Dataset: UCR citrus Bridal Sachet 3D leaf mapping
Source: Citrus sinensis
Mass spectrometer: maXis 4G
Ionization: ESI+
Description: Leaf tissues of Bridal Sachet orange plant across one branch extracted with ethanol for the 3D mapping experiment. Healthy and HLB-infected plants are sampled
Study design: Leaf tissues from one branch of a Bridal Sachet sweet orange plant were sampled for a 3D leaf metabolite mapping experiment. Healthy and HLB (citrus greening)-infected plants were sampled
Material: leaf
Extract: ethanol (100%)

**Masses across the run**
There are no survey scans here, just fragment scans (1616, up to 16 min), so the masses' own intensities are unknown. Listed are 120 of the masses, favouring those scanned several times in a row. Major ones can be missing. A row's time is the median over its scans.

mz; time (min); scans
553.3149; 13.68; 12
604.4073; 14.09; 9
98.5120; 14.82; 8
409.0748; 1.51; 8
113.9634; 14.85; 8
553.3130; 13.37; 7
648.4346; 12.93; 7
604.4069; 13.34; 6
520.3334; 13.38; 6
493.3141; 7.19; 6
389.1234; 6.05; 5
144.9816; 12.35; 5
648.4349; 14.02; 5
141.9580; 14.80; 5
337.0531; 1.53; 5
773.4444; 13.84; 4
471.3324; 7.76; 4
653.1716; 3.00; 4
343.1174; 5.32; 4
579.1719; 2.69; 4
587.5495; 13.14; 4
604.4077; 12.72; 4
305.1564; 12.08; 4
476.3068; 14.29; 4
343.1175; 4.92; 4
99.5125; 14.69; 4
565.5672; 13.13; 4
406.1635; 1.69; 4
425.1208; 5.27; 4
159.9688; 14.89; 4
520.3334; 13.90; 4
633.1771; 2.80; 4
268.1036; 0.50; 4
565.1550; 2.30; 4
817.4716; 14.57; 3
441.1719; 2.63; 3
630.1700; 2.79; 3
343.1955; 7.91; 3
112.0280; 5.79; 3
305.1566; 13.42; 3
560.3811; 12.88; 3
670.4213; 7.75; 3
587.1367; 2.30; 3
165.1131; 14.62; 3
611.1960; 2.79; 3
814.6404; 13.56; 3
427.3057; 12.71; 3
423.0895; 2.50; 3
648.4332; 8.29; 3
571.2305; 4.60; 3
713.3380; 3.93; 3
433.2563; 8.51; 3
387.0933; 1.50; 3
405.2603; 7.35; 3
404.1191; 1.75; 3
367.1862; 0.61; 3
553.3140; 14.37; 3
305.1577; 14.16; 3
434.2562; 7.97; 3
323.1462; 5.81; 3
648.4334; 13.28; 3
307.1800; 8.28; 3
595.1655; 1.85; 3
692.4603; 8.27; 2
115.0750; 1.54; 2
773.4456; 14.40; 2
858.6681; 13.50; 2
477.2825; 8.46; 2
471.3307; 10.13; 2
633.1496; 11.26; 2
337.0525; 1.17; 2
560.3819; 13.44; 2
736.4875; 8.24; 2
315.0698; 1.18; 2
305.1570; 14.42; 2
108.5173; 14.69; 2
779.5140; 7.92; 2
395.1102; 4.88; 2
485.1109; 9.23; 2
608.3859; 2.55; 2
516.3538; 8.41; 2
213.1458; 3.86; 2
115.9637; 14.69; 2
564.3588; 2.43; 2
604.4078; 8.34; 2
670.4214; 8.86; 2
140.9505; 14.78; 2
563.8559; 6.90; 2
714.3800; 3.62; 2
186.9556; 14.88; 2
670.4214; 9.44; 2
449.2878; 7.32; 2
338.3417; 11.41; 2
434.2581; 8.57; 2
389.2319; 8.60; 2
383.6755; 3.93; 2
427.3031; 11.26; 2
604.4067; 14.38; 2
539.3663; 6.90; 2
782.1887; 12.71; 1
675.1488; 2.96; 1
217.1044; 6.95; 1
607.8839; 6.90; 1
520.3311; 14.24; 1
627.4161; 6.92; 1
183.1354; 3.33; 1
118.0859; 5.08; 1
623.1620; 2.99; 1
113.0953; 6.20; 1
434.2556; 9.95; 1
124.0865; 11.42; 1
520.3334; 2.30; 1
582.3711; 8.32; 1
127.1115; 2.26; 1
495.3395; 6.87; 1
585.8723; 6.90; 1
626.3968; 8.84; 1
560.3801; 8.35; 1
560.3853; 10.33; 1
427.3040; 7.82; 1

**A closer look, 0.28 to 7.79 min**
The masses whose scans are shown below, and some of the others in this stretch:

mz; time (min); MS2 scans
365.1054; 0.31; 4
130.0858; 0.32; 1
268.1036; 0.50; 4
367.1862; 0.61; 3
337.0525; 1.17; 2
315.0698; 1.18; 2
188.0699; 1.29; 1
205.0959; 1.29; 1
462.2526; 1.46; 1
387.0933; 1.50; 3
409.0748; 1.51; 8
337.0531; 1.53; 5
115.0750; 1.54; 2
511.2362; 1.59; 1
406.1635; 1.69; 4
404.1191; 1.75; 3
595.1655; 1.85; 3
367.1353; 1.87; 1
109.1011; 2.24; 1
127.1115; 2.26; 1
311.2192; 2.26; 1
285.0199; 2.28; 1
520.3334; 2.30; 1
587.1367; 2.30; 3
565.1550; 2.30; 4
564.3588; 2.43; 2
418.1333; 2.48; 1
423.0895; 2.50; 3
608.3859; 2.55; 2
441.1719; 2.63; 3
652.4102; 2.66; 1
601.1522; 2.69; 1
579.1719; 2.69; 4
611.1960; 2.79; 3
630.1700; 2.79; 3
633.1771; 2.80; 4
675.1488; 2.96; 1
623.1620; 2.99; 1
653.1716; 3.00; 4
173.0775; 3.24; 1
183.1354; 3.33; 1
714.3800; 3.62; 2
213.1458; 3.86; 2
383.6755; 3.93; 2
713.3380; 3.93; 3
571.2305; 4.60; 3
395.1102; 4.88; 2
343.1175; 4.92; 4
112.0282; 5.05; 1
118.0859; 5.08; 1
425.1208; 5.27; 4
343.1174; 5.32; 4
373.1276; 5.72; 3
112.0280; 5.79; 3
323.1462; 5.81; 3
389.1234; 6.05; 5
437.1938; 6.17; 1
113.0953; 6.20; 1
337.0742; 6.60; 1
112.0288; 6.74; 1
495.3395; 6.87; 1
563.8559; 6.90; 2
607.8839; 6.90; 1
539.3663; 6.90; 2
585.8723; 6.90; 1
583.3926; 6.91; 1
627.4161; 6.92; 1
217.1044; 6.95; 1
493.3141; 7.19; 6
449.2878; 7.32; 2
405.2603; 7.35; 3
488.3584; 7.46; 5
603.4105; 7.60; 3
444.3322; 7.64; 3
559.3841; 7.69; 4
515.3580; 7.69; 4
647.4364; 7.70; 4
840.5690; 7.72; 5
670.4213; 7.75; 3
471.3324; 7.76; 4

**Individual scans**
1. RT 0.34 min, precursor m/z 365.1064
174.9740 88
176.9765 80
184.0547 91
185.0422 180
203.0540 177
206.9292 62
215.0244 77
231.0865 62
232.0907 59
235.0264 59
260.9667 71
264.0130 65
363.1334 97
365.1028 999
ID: The ion is C12H22NaO11+. A better scan would help confirm this.

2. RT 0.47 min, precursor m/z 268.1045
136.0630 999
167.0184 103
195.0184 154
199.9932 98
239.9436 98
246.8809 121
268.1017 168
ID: Tentatively Adenosine, Nc1ncnc2c1ncn2C1OC(CO)C(O)C1O or a related isomer (C10H13N5O4, [M+H]+). Class: Purine nucleosides. A better scan would help confirm this.
Peak assignments:
- 268.1017 C10H14N5O4+ (precursor)
- 167.0184 C5H3N4O3+
Possible structures for C10H13N5O4 [M+H]+ (probability):
- Adenosine, Nc1ncnc2c1ncn2C1OC(CO)C(O)C1O, p=0.34
- 2-(6-aminopurin-9-yl)-5-methoxyoxolane-3,4-diol, COC1OC(n2cnc3c(N)ncnc32)C(O)C1O, p=0.10
- other, p=0.56

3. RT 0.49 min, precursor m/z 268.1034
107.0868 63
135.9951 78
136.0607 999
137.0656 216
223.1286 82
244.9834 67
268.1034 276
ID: Tentatively Adenosine, Nc1ncnc2c1ncn2C1OC(CO)C(O)C1O or a related isomer (C10H13N5O4, [M+H]+). Class: Purine nucleosides.
Peak assignments:
- 268.1034 C10H14N5O4+ (precursor)
- 136.0607 C5H6N5+
Possible structures for C10H13N5O4 [M+H]+ (probability):
- Adenosine, Nc1ncnc2c1ncn2C1OC(CO)C(O)C1O, p=0.38
- 2-(6-aminopurin-9-yl)-5-methoxyoxolane-3,4-diol, COC1OC(n2cnc3c(N)ncnc32)C(O)C1O, p=0.11
- other, p=0.51

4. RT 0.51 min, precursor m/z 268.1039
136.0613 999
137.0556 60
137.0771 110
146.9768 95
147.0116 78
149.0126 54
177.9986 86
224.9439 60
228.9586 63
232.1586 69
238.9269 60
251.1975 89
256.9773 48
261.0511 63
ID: Best ion formula, uncertain: C10H14N5O4+.
Peak assignments:
- 137.0556 C3H9N2O4+
- 136.0613 C5H6N5+

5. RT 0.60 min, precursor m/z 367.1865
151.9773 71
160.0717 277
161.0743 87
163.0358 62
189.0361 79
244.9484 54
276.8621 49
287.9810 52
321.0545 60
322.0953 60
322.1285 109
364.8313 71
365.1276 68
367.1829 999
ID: The ion is C18H27N2O6+. A better scan would help confirm this.

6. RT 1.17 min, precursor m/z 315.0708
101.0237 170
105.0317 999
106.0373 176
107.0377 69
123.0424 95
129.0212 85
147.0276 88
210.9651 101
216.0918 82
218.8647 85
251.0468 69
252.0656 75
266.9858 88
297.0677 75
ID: The ion is C13H15O9+. Another ion of the same compound would help confirm this.
Peak assignments:
- 147.0276 C5H7O5+
- 123.0424 C7H7O2+
- 105.0317 C7H5O+
- 101.0237 C4H5O3+

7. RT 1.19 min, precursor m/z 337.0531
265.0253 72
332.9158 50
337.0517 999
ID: The ion is C13H14NaO9+. Another ion of the same compound would help confirm this.

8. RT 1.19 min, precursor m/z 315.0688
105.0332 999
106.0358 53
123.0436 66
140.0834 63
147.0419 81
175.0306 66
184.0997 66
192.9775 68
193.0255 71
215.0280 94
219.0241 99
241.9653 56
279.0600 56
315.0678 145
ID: Best ion formula, uncertain: C13H15O9+. Another ion of the same compound would help confirm this.
Peak assignments:
- 315.0678 C13H15O9+ (precursor)
- 147.0419 C9H7O2+
- 123.0436 C7H7O2+
- 105.0332 C7H5O+

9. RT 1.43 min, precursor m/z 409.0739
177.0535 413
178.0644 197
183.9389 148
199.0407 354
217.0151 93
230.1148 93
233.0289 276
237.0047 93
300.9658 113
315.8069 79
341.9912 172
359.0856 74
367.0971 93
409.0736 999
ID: The ion is C16H18NaO11+. A better scan would help confirm this.

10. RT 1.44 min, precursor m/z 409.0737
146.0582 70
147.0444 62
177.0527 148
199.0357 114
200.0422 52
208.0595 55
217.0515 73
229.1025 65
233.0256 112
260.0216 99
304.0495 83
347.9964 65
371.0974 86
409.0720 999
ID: The ion is C16H18NaO11+. A better scan would help confirm this.

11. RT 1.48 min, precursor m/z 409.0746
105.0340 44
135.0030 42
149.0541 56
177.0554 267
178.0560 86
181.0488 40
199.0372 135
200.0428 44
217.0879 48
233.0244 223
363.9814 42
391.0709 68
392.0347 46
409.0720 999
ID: Best ion formula, uncertain: C16H18NaO11+. A better scan would help confirm this.
Peak assignments:
- 409.0720 C16H18NaO11+ (precursor)
- 181.0488 C9H9O4+
- 177.0554 C10H9O3+
- 105.0340 C7H5O+
Possible structures for C16H18O11 [M+Na]+ (probability):
- O-Feruloylgalactaric acid, COc1cc(C=CC(=O)OC(C(=O)O)C(O)C(O)C(O)C(=O)O)ccc1O, p=0.15
- other, p=0.85

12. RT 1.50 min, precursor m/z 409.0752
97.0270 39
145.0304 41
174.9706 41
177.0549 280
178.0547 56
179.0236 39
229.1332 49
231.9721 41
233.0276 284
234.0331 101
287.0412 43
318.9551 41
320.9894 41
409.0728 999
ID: [M+Na]+ of C16H18O11, probably O-Feruloylgalactaric acid, COc1cc(C=CC(=O)OC(C(=O)O)C(O)C(O)C(O)C(=O)O)ccc1O. Class: Organooxygen compounds. A better scan would help confirm this.
Peak assignments:
- 409.0728 C16H18NaO11+ (precursor)
- 287.0412 C11H11O9+
- 177.0549 C10H9O3+ feruloyl acylium
Possible structures for C16H18O11 [M+Na]+ (probability):
- O-Feruloylgalactaric acid, COc1cc(C=CC(=O)OC(C(=O)O)C(O)C(O)C(O)C(=O)O)ccc1O, p=0.80
- other, p=0.20

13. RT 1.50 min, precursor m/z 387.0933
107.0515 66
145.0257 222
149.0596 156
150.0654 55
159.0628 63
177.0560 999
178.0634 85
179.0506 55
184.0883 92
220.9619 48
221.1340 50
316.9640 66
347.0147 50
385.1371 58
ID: Comes out with scan 12, and together they fit one molecule, C16H18O11, as [M+Na]+ there and [M+H]+ here. So this ion is probably C16H19O11+.

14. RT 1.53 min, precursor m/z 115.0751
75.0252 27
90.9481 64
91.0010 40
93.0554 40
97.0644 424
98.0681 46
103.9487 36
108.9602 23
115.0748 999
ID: Likely formula C6H10O2 ([M+H]+, ion C6H11O2+).
Peak assignments:
- 115.0748 C6H11O2+ (precursor)
- 97.0644 C6H9O+
Possible structures for C6H10O2 [M+H]+ (probability):
- Caprolactone, O=C1CCCCCO1, p=0.31
- 5-Hexanolide, CC1CCCC(=O)O1, p=0.04
- Hexane-2,5-dione, CC(=O)CCC(C)=O, p=0.04
- Gamma-Caprolactone, CCC1CCC(=O)O1, p=0.03
- other, p=0.58

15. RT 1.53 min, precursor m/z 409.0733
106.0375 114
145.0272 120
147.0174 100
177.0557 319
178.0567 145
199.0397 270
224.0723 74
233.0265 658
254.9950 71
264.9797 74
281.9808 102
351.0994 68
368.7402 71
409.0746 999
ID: Best ion formula, uncertain: C16H18NaO11+.
Peak assignments:
- 409.0746 C16H18NaO11+ (precursor)
- 199.0397 C12H7O3+
- 177.0557 C10H9O3+
- 145.0272 C9H5O2+
Possible structures for C16H18O11 [M+Na]+ (probability):
- O-Feruloylgalactaric acid, COc1cc(C=CC(=O)OC(C(=O)O)C(O)C(O)C(O)C(=O)O)ccc1O, p=0.15
- other, p=0.85

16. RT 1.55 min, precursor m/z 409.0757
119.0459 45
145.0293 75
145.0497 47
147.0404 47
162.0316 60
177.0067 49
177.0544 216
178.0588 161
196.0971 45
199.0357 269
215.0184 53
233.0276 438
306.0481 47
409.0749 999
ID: [M+Na]+ of C16H18O11, probably O-Feruloylgalactaric acid, COc1cc(C=CC(=O)OC(C(=O)O)C(O)C(O)C(O)C(=O)O)ccc1O. Class: Organooxygen compounds. A better scan would help confirm this.
Peak assignments:
- 409.0749 C16H18NaO11+ (precursor)
- 215.0184 C8H7O7+
- 199.0357 C10H8NaO3+
- 177.0544 C10H9O3+ feruloyl acylium
- 147.0404 C7H8NaO2+
- 145.0497 C6H9O4+
- 145.0293 C9H5O2+
- 119.0459 C6H8NaO+
Possible structures for C16H18O11 [M+Na]+ (probability):
- O-Feruloylgalactaric acid, COc1cc(C=CC(=O)OC(C(=O)O)C(O)C(O)C(O)C(=O)O)ccc1O, p=0.80
- other, p=0.20

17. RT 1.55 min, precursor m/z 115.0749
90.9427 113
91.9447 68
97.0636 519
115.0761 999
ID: Likely formula C6H10O2 ([M+H]+, ion C6H11O2+). A better scan would help confirm this.
Peak assignments:
- 115.0761 C6H11O2+ (precursor)
- 97.0636 C6H9O+
Possible structures for C6H10O2 [M+H]+ (probability):
- Caprolactone, O=C1CCCCCO1, p=0.28
- 5-Hexanolide, CC1CCCC(=O)O1, p=0.04
- Hexane-2,5-dione, CC(=O)CCC(C)=O, p=0.04
- Gamma-Caprolactone, CCC1CCC(=O)O1, p=0.03
- other, p=0.61

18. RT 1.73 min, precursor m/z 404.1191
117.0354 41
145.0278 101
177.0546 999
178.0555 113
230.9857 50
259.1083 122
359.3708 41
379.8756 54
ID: The ion is C16H22NO11+. Another ion of the same compound would help confirm this.
Peak assignments:
- 177.0546 C10H9O3+
- 145.0278 C9H5O2+

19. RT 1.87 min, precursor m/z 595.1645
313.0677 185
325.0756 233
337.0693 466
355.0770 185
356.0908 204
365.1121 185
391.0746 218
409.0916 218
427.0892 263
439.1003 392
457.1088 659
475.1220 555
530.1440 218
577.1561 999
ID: The ion is C27H31O15+.
Peak assignments:
- 577.1561 C27H29O14+
- 475.1220 C23H23O11+
- 457.1088 C23H21O10+
- 427.0892 C18H19O12+
- 355.0770 C19H15O7+
- 337.0693 C19H13O6+
- 325.0756 C11H17O11+
- 313.0677 C17H13O6+

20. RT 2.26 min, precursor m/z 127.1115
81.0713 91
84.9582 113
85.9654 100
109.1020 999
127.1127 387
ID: The ion is C8H15O+.
Peak assignments:
- 127.1127 C8H15O+ (precursor)
- 109.1020 C8H13+

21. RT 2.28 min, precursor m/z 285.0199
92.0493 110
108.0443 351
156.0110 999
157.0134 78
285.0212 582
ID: Neutral formula C10H9ClN4O2S ([M+H]+); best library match Sulfachloropyridazine, SMILES Nc1ccc(S(=O)(=O)Nc2ccc(Cl)nn2)cc1. Could also be Sulfaclozine (Nc1ccc(S(=O)(=O)Nc2cncc(Cl)n2)cc1). Belongs to Benzenoids / Benzene and substituted derivatives.
Peak assignments:
- 285.0212 C10H10ClN4O2S+ (precursor)
- 156.0110 C6H6NO2S+
- 108.0443 C6H6NO+
- 92.0493 C6H6N+

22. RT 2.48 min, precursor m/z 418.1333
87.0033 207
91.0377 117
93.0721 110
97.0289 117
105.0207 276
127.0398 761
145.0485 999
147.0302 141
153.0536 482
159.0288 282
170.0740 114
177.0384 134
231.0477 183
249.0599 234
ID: The ion is C17H24NO11+. Class: Organooxygen compounds.
Peak assignments:
- 249.0599 C9H13O8+
- 231.0477 C9H11O7+
- 177.0384 C6H9O6+
- 159.0288 C6H7O5+
- 153.0536 C8H9O3+
- 145.0485 C6H9O4+
- 127.0398 C6H7O3+
- 97.0289 C5H5O2+
- 91.0377 C3H7O3+

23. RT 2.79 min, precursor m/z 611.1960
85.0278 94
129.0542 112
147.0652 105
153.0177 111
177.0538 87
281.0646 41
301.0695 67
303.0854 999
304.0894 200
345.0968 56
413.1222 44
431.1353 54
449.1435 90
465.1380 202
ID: [M+H]+, C28H34O15, COc1ccc(C2CC(=O)c3c(O)cc(OC4OC(COC5OC(C)C(O)C(O)C5O)C(O)C(O)C4O)cc3O2)cc1O, Hesperidin [level 2] Ambiguous: 7-[(2-O-alpha-L-Rhamnopyranosyl-beta-D-glucopyranosyl)oxy]-4',5-dihydroxy-3'-methoxyflavanone (COc1cc(C2CC(=O)c3c(O)cc(OC4OC(CO)C(O)C(O)C4OC4OC(C)C(O)C(O)C4O)cc3O2)ccc1O) fits too. Belongs to Phenylpropanoids and polyketides / Flavonoids.
Peak assignments:
- 465.1380 C22H25O11+
- 449.1435 C22H25O10+
- 413.1222 C22H21O8+
- 345.0968 C18H17O7+
- 303.0854 C16H15O6+
- 177.0538 C10H9O3+
- 153.0177 C7H5O4+
- 147.0652 C6H11O4+
- 129.0542 C6H9O3+
- 85.0278 C4H5O2+

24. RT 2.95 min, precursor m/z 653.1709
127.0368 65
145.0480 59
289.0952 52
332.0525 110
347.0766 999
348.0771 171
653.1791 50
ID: The ion is C29H33O17+.
Peak assignments:
- 347.0766 C17H15O8+
- 145.0480 C6H9O4+

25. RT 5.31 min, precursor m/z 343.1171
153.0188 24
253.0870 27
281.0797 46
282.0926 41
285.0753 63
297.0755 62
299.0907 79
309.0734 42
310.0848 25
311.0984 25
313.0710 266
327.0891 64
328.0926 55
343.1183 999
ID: Scutellarein tetramethyl ether, COc1ccc(-c2cc(=O)c3c(OC)c(OC)c(OC)cc3o2)cc1 or a close isomer (C19H18O6, [M+H]+). Class: Flavonoids.
Peak assignments:
- 343.1183 C19H19O6+ (precursor)
- 313.0710 C17H13O6+
- 309.0734 C18H13O5+
- 299.0907 C17H15O5+
- 297.0755 C17H13O5+
- 285.0753 C16H13O5+
- 281.0797 C17H13O4+
- 253.0870 C16H13O3+
- 153.0188 C7H5O4+
Possible structures for C19H18O6 [M+H]+ (probability):
- Scutellarein tetramethyl ether, COc1ccc(-c2cc(=O)c3c(OC)c(OC)c(OC)cc3o2)cc1, p=0.40
- 2-(4-hydroxy-3-methylphenyl)-5,6,7-trimethoxychromen-4-one, COc1cc2oc(-c3ccc(O)c(C)c3)cc(=O)c2c(OC)c1OC, p=0.03
- other, p=0.57

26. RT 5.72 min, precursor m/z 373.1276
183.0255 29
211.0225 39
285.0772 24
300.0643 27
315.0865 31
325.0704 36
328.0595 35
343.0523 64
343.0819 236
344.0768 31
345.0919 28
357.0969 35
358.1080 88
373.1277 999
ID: Likely formula C20H20O7 ([M+H]+, ion C20H21O7+). Class: Flavonoids.
Peak assignments:
- 373.1277 C20H21O7+ (precursor)
- 357.0969 C19H17O7+
- 343.0819 C18H15O7+
- 325.0704 C18H13O6+
- 315.0865 C17H15O6+
- 285.0772 C16H13O5+
- 211.0225 C9H7O6+
Possible structures for C20H20O7 [M+H]+ (probability):
- Tangeritin, COc1ccc(-c2cc(=O)c3c(OC)c(OC)c(OC)c(OC)c3o2)cc1, p=0.20
- Auranetin, COc1ccc(-c2oc3c(OC)c(OC)c(OC)cc3c(=O)c2OC)cc1, p=0.08
- Sinensetin, COc1ccc(-c2cc(=O)c3c(OC)c(OC)c(OC)cc3o2)cc1OC, p=0.03
- other, p=0.69

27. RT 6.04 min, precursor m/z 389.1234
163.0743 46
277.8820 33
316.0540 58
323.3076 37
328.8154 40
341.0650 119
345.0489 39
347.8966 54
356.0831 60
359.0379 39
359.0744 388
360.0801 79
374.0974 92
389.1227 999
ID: Likely formula C20H20O8 ([M+H]+, ion C20H21O8+). Class: Flavonoids.
Peak assignments:
- 389.1227 C20H21O8+ (precursor)
- 359.0744 C18H15O8+
- 341.0650 C18H13O7+
- 163.0743 C10H11O2+
Possible structures for C20H20O8 [M+H]+ (probability):
- 5-Demethylnobiletin, COc1ccc(-c2cc(=O)c3c(O)c(OC)c(OC)c(OC)c3o2)cc1OC, p=0.14
- 4'-hydroxy-3',5,6,7,8-pentamethoxyflavone, COc1cc(-c2cc(=O)c3c(OC)c(OC)c(OC)c(OC)c3o2)ccc1O, p=0.04
- UNII-8YB4C23QVN, COc1ccc(-c2cc(=O)c3c(OC)c(OC)c(O)c(OC)c3o2)cc1OC, p=0.04
- other, p=0.78

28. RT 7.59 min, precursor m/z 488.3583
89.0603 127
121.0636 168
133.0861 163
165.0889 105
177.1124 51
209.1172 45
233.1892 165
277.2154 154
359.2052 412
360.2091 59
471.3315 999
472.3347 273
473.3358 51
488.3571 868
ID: [M+NH4]+ of C26H46O7, probably CC(C)(C)CC(C)(C)c1ccc(OCCOCCOCCOCCOCCOCCO)cc1. Class: Benzene and substituted derivatives.
Peak assignments:
- 488.3571 C26H50NO7+ (precursor)
- 471.3315 C26H47O7+
- 359.2052 C18H31O7+ from *c1ccc(OCCOCCOCCOCCOCCOCCO)cc1
- 209.1172 C12H17O3+
- 165.0889 C10H13O2+
- 121.0636 C8H9O+
Possible structures for C26H46O7 [M+NH4]+ (probability):
- CC(C)(C)CC(C)(C)c1ccc(OCCOCCOCCOCCOCCOCCO)cc1, p=0.76
- other, p=0.24

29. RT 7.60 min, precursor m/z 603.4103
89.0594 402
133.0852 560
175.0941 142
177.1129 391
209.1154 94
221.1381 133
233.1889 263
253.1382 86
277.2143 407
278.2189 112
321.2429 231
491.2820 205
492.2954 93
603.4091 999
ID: Tentatively Igepal CA, CC(C)(C)CC(C)(C)c1ccc(OCCOCCOCCOCCOCCOCCOCCOCCOCCO)cc1 or a related isomer (C32H58O10, [M+H]+).
Peak assignments:
- 603.4091 C32H59O10+ (precursor)
- 491.2820 C24H43O10+
- 321.2429 C20H33O3+
- 277.2143 C18H29O2+
- 221.1381 C10H21O5+
- 209.1154 C12H17O3+
- 89.0594 C4H9O2+
Possible structures for C32H58O10 [M+H]+ (probability):
- Igepal CA, CC(C)(C)CC(C)(C)c1ccc(OCCOCCOCCOCCOCCOCCOCCOCCOCCO)cc1, p=0.26
- other, p=0.74

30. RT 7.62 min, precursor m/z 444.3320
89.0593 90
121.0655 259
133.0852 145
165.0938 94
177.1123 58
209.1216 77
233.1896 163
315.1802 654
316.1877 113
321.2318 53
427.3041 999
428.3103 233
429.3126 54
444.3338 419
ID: [M+NH4]+ of C24H42O6, probably CC(C)(C)CC(C)(C)c1ccc(OCCOCCOCCOCCOCCO)cc1. Class: Benzene and substituted derivatives.
Peak assignments:
- 444.3338 C24H46NO6+ (precursor)
- 427.3041 C24H43O6+
- 315.1802 C16H27O6+ from *c1ccc(OCCOCCOCCOCCOCCO)cc1
- 121.0655 C8H9O+
Possible structures for C24H42O6 [M+NH4]+ (probability):
- CC(C)(C)CC(C)(C)c1ccc(OCCOCCOCCOCCOCCO)cc1, p=0.73
- CCCCCC(C)(C)c1ccc(OCCOCCOCCOCCOCCO)cc1, p=0.05
- other, p=0.22

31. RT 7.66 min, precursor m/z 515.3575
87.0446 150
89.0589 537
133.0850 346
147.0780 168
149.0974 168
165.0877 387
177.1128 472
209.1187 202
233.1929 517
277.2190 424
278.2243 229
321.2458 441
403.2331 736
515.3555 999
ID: Best ion formula, uncertain: C28H51O8+.

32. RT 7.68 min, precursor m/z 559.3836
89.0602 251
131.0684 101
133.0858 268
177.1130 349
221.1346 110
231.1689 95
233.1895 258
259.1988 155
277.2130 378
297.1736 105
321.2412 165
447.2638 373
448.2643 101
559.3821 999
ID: Likely formula C30H54O9 ([M+H]+, ion C30H55O9+).

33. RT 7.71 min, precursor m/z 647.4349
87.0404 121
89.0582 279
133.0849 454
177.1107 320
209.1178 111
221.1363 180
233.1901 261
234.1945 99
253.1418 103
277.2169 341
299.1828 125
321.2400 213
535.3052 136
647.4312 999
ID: Best ion formula, uncertain: C34H63O11+.
Peak assignments:
- 647.4312 C34H63O11+ (precursor)
- 535.3052 C26H47O11+
- 321.2400 C20H33O3+
- 299.1828 C16H27O5+
- 277.2169 C18H29O2+
- 253.1418 C14H21O4+
- 221.1363 C10H21O5+
- 209.1178 C12H17O3+
- 89.0582 C4H9O2+
Possible structures for C34H62O11 [M+H]+ (probability):
- CC(C)(C)c1ccc(OCCOCCOCCOCCOCCOCCOCCOCCOCCOCCO)c(C(C)(C)C)c1, p=0.21
- Oxtoxynol-10, CC(C)(C)CC(C)(C)c1ccc(OCCOCCOCCOCCOCCOCCOCCOCCOCCOCCO)cc1, p=0.19
- CCCCCCCCc1ccc(C(O)COCCOCCOCCOCCOCCOCCOCCOCCOCCO)cc1, p=0.06
- CCCCCCCCc1ccc(OCCOCCOCCOCCOCCOCCOCCOCCOCCOCCO)cc1, p=0.04
- CC(C)CCCCCc1ccc(OCCOCCOCCOCCOCCOCCOCCOCCOCCOCCO)cc1, p=0.03
- other, p=0.47

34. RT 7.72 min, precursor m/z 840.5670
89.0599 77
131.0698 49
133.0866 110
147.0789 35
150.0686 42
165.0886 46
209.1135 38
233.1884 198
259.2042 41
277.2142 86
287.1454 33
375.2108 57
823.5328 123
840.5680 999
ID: Likely formula C42H78O15 ([M+NH4]+, ion C42H82NO15+). A better scan would help confirm this.
Peak assignments:
- 840.5680 C42H82NO15+ (precursor)
- 823.5328 C42H79O15+
- 375.2108 C29H27+
- 287.1454 C14H23O6+
- 277.2142 C18H29O2+
- 259.2042 C18H27O+
- 147.0789 C10H11O+
- 131.0698 C6H11O3+
- 89.0599 C4H9O2+
Possible structures for C42H78O15 [M+NH4]+ (probability):
- Triton X-100.14, CC(C)(C)CC(C)(C)c1ccc(OCCOCCOCCOCCOCCOCCOCCOCCOCCOCCOCCOCCOCCOCCO)cc1, p=0.30
- CCCCCCCCc1ccc(OCCOCCOCCOCCOCCOCCOCCOCCOCCOCCOCCOCCOCCOCCO)cc1, p=0.09
- other, p=0.61

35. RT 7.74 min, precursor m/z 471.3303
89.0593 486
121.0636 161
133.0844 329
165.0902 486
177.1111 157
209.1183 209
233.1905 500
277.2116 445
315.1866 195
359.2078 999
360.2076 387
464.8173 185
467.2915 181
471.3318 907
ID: Best ion formula, uncertain: C26H47O7+. A better scan would help confirm this.
Peak assignments:
- 471.3318 C26H47O7+ (precursor)
- 359.2078 C18H31O7+
- 209.1183 C12H17O3+
- 165.0902 C10H13O2+
- 121.0636 C8H9O+
Possible structures for C26H46O7 [M+H]+ (probability):
- CC(C)(C)CC(C)(C)c1ccc(OCCOCCOCCOCCOCCOCCO)cc1, p=0.15
- CCCCCCCCc1ccc(OCCOCCOCCOCCOCCOCCO)cc1, p=0.07
- CCCCCCCCOCCOCCOCCOCCOCCOCCOc1ccccc1, p=0.05
- CC(C)CCCCCc1ccccc1OCCOCCOCCOCCOCCOCCO, p=0.04
- other, p=0.69

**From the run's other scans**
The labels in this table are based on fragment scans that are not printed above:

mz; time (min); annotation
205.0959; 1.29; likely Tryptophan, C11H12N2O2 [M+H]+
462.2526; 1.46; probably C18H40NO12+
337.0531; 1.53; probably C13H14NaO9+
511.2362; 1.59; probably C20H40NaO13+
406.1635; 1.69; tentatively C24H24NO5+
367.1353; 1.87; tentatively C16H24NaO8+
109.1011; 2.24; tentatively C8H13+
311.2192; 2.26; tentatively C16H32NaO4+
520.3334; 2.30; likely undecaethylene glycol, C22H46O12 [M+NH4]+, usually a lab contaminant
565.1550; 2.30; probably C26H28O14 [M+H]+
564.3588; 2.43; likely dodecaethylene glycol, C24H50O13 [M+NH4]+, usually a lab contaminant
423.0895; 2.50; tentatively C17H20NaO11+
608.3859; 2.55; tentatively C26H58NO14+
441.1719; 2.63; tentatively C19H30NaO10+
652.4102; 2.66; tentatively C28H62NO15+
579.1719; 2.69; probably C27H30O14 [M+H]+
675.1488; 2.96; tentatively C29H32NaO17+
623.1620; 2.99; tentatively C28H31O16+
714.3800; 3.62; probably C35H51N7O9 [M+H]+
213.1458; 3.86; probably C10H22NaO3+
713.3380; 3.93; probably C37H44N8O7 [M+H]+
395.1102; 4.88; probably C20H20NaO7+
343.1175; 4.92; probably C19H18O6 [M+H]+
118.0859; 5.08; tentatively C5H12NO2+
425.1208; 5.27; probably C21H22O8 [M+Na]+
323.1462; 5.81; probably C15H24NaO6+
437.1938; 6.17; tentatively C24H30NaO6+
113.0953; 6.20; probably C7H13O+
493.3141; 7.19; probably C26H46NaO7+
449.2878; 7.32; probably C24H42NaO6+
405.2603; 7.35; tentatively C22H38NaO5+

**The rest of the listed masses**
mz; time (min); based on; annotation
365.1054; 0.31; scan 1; probably C12H22NaO11+
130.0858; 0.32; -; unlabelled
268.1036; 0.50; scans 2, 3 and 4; tentatively Adenosine or an isomer, C10H13N5O4 [M+H]+
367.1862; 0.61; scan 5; probably C18H27N2O6+
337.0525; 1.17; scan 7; probably C13H14NaO9+
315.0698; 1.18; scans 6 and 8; probably C13H15O9+
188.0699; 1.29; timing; probably [M+H-NH3]+ of the molecule that gives 205.0959 (likely Tryptophan)
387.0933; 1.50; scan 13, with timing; probably [M+H]+ of the molecule that gives 409.0748 (likely O-Feruloylgalactaric acid)
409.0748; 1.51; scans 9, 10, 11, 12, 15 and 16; likely O-Feruloylgalactaric acid, C16H18O11 [M+Na]+
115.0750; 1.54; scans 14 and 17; probably C6H10O2 [M+H]+
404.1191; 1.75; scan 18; probably C16H22NO11+
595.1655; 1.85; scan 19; C27H31O15+
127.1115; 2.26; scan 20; C8H15O+
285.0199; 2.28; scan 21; putatively Sulfachloropyridazine or an isomer, C10H9ClN4O2S [M+H]+, often an added standard
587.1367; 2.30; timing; probably [M+Na]+ of the molecule that gives 565.1550 (C26H28O14)
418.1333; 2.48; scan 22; C17H24NO11+
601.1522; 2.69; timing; probably [M+Na]+ of the molecule that gives 579.1719 (C27H30O14)
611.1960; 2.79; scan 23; putatively Hesperidin or an isomer, C28H34O15 [M+H]+
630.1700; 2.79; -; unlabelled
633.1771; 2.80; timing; probably [M+Na]+ of the molecule that gives 611.1960 (putatively Hesperidin or an isomer)
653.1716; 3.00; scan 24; C29H33O17+
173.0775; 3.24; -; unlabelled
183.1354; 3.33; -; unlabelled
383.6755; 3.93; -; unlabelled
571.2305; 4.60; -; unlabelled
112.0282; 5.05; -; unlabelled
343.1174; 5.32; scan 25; Scutellarein tetramethyl ether or an isomer, C19H18O6 [M+H]+
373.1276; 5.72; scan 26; probably C20H20O7 [M+H]+
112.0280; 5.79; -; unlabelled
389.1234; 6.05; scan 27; probably C20H20O8 [M+H]+
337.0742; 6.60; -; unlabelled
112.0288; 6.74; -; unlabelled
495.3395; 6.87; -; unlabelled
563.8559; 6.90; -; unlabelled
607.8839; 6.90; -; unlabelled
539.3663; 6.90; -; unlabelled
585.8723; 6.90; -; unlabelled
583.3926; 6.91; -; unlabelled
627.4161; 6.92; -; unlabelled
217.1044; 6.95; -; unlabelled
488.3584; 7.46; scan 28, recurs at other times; likely CC(C)(C)CC(C)(C)c1ccc(OCCOCCOCCOCCOCCOCCO)cc1, C26H46O7 [M+NH4]+, usually a lab contaminant (perhaps background, or a peak's tail)
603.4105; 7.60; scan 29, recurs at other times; tentatively Igepal CA or an isomer, C32H58O10 [M+H]+, usually a lab contaminant (perhaps background, or a peak's tail)
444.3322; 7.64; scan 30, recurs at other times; likely CC(C)(C)CC(C)(C)c1ccc(OCCOCCOCCOCCOCCO)cc1, C24H42O6 [M+NH4]+, usually a lab contaminant (perhaps background, or a peak's tail)
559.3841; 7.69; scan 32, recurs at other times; probably C30H54O9 [M+H]+ (perhaps background, or a peak's tail)
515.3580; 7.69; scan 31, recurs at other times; tentatively C28H51O8+ (perhaps background, or a peak's tail)
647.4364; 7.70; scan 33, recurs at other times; tentatively C34H63O11+ (perhaps background, or a peak's tail)
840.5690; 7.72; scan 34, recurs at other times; probably C42H78O15 [M+NH4]+ (perhaps background, or a peak's tail)
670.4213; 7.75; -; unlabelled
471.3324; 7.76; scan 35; tentatively C26H47O7+

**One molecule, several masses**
- At 1.29 min, 2 masses probably come from one molecule, likely Tryptophan (C11H12N2O2): 205.0959 [M+H]+ and 188.0699 [M+H-NH3]+.
- At 1.51 min, 2 masses probably come from one molecule, likely O-Feruloylgalactaric acid (C16H18O11): 409.0748 [M+Na]+ and 387.0933 [M+H]+.
- At 2.30 min, 2 masses probably come from one molecule, C26H28O14: 565.1550 [M+H]+ and 587.1367 [M+Na]+.
- At 2.69 min, 2 masses probably come from one molecule, C27H30O14: 579.1719 [M+H]+ and 601.1522 [M+Na]+.
- At 2.79 min, 2 masses probably come from one molecule, putatively Hesperidin or an isomer (C28H34O15): 611.1960 [M+H]+ and 633.1771 [M+Na]+.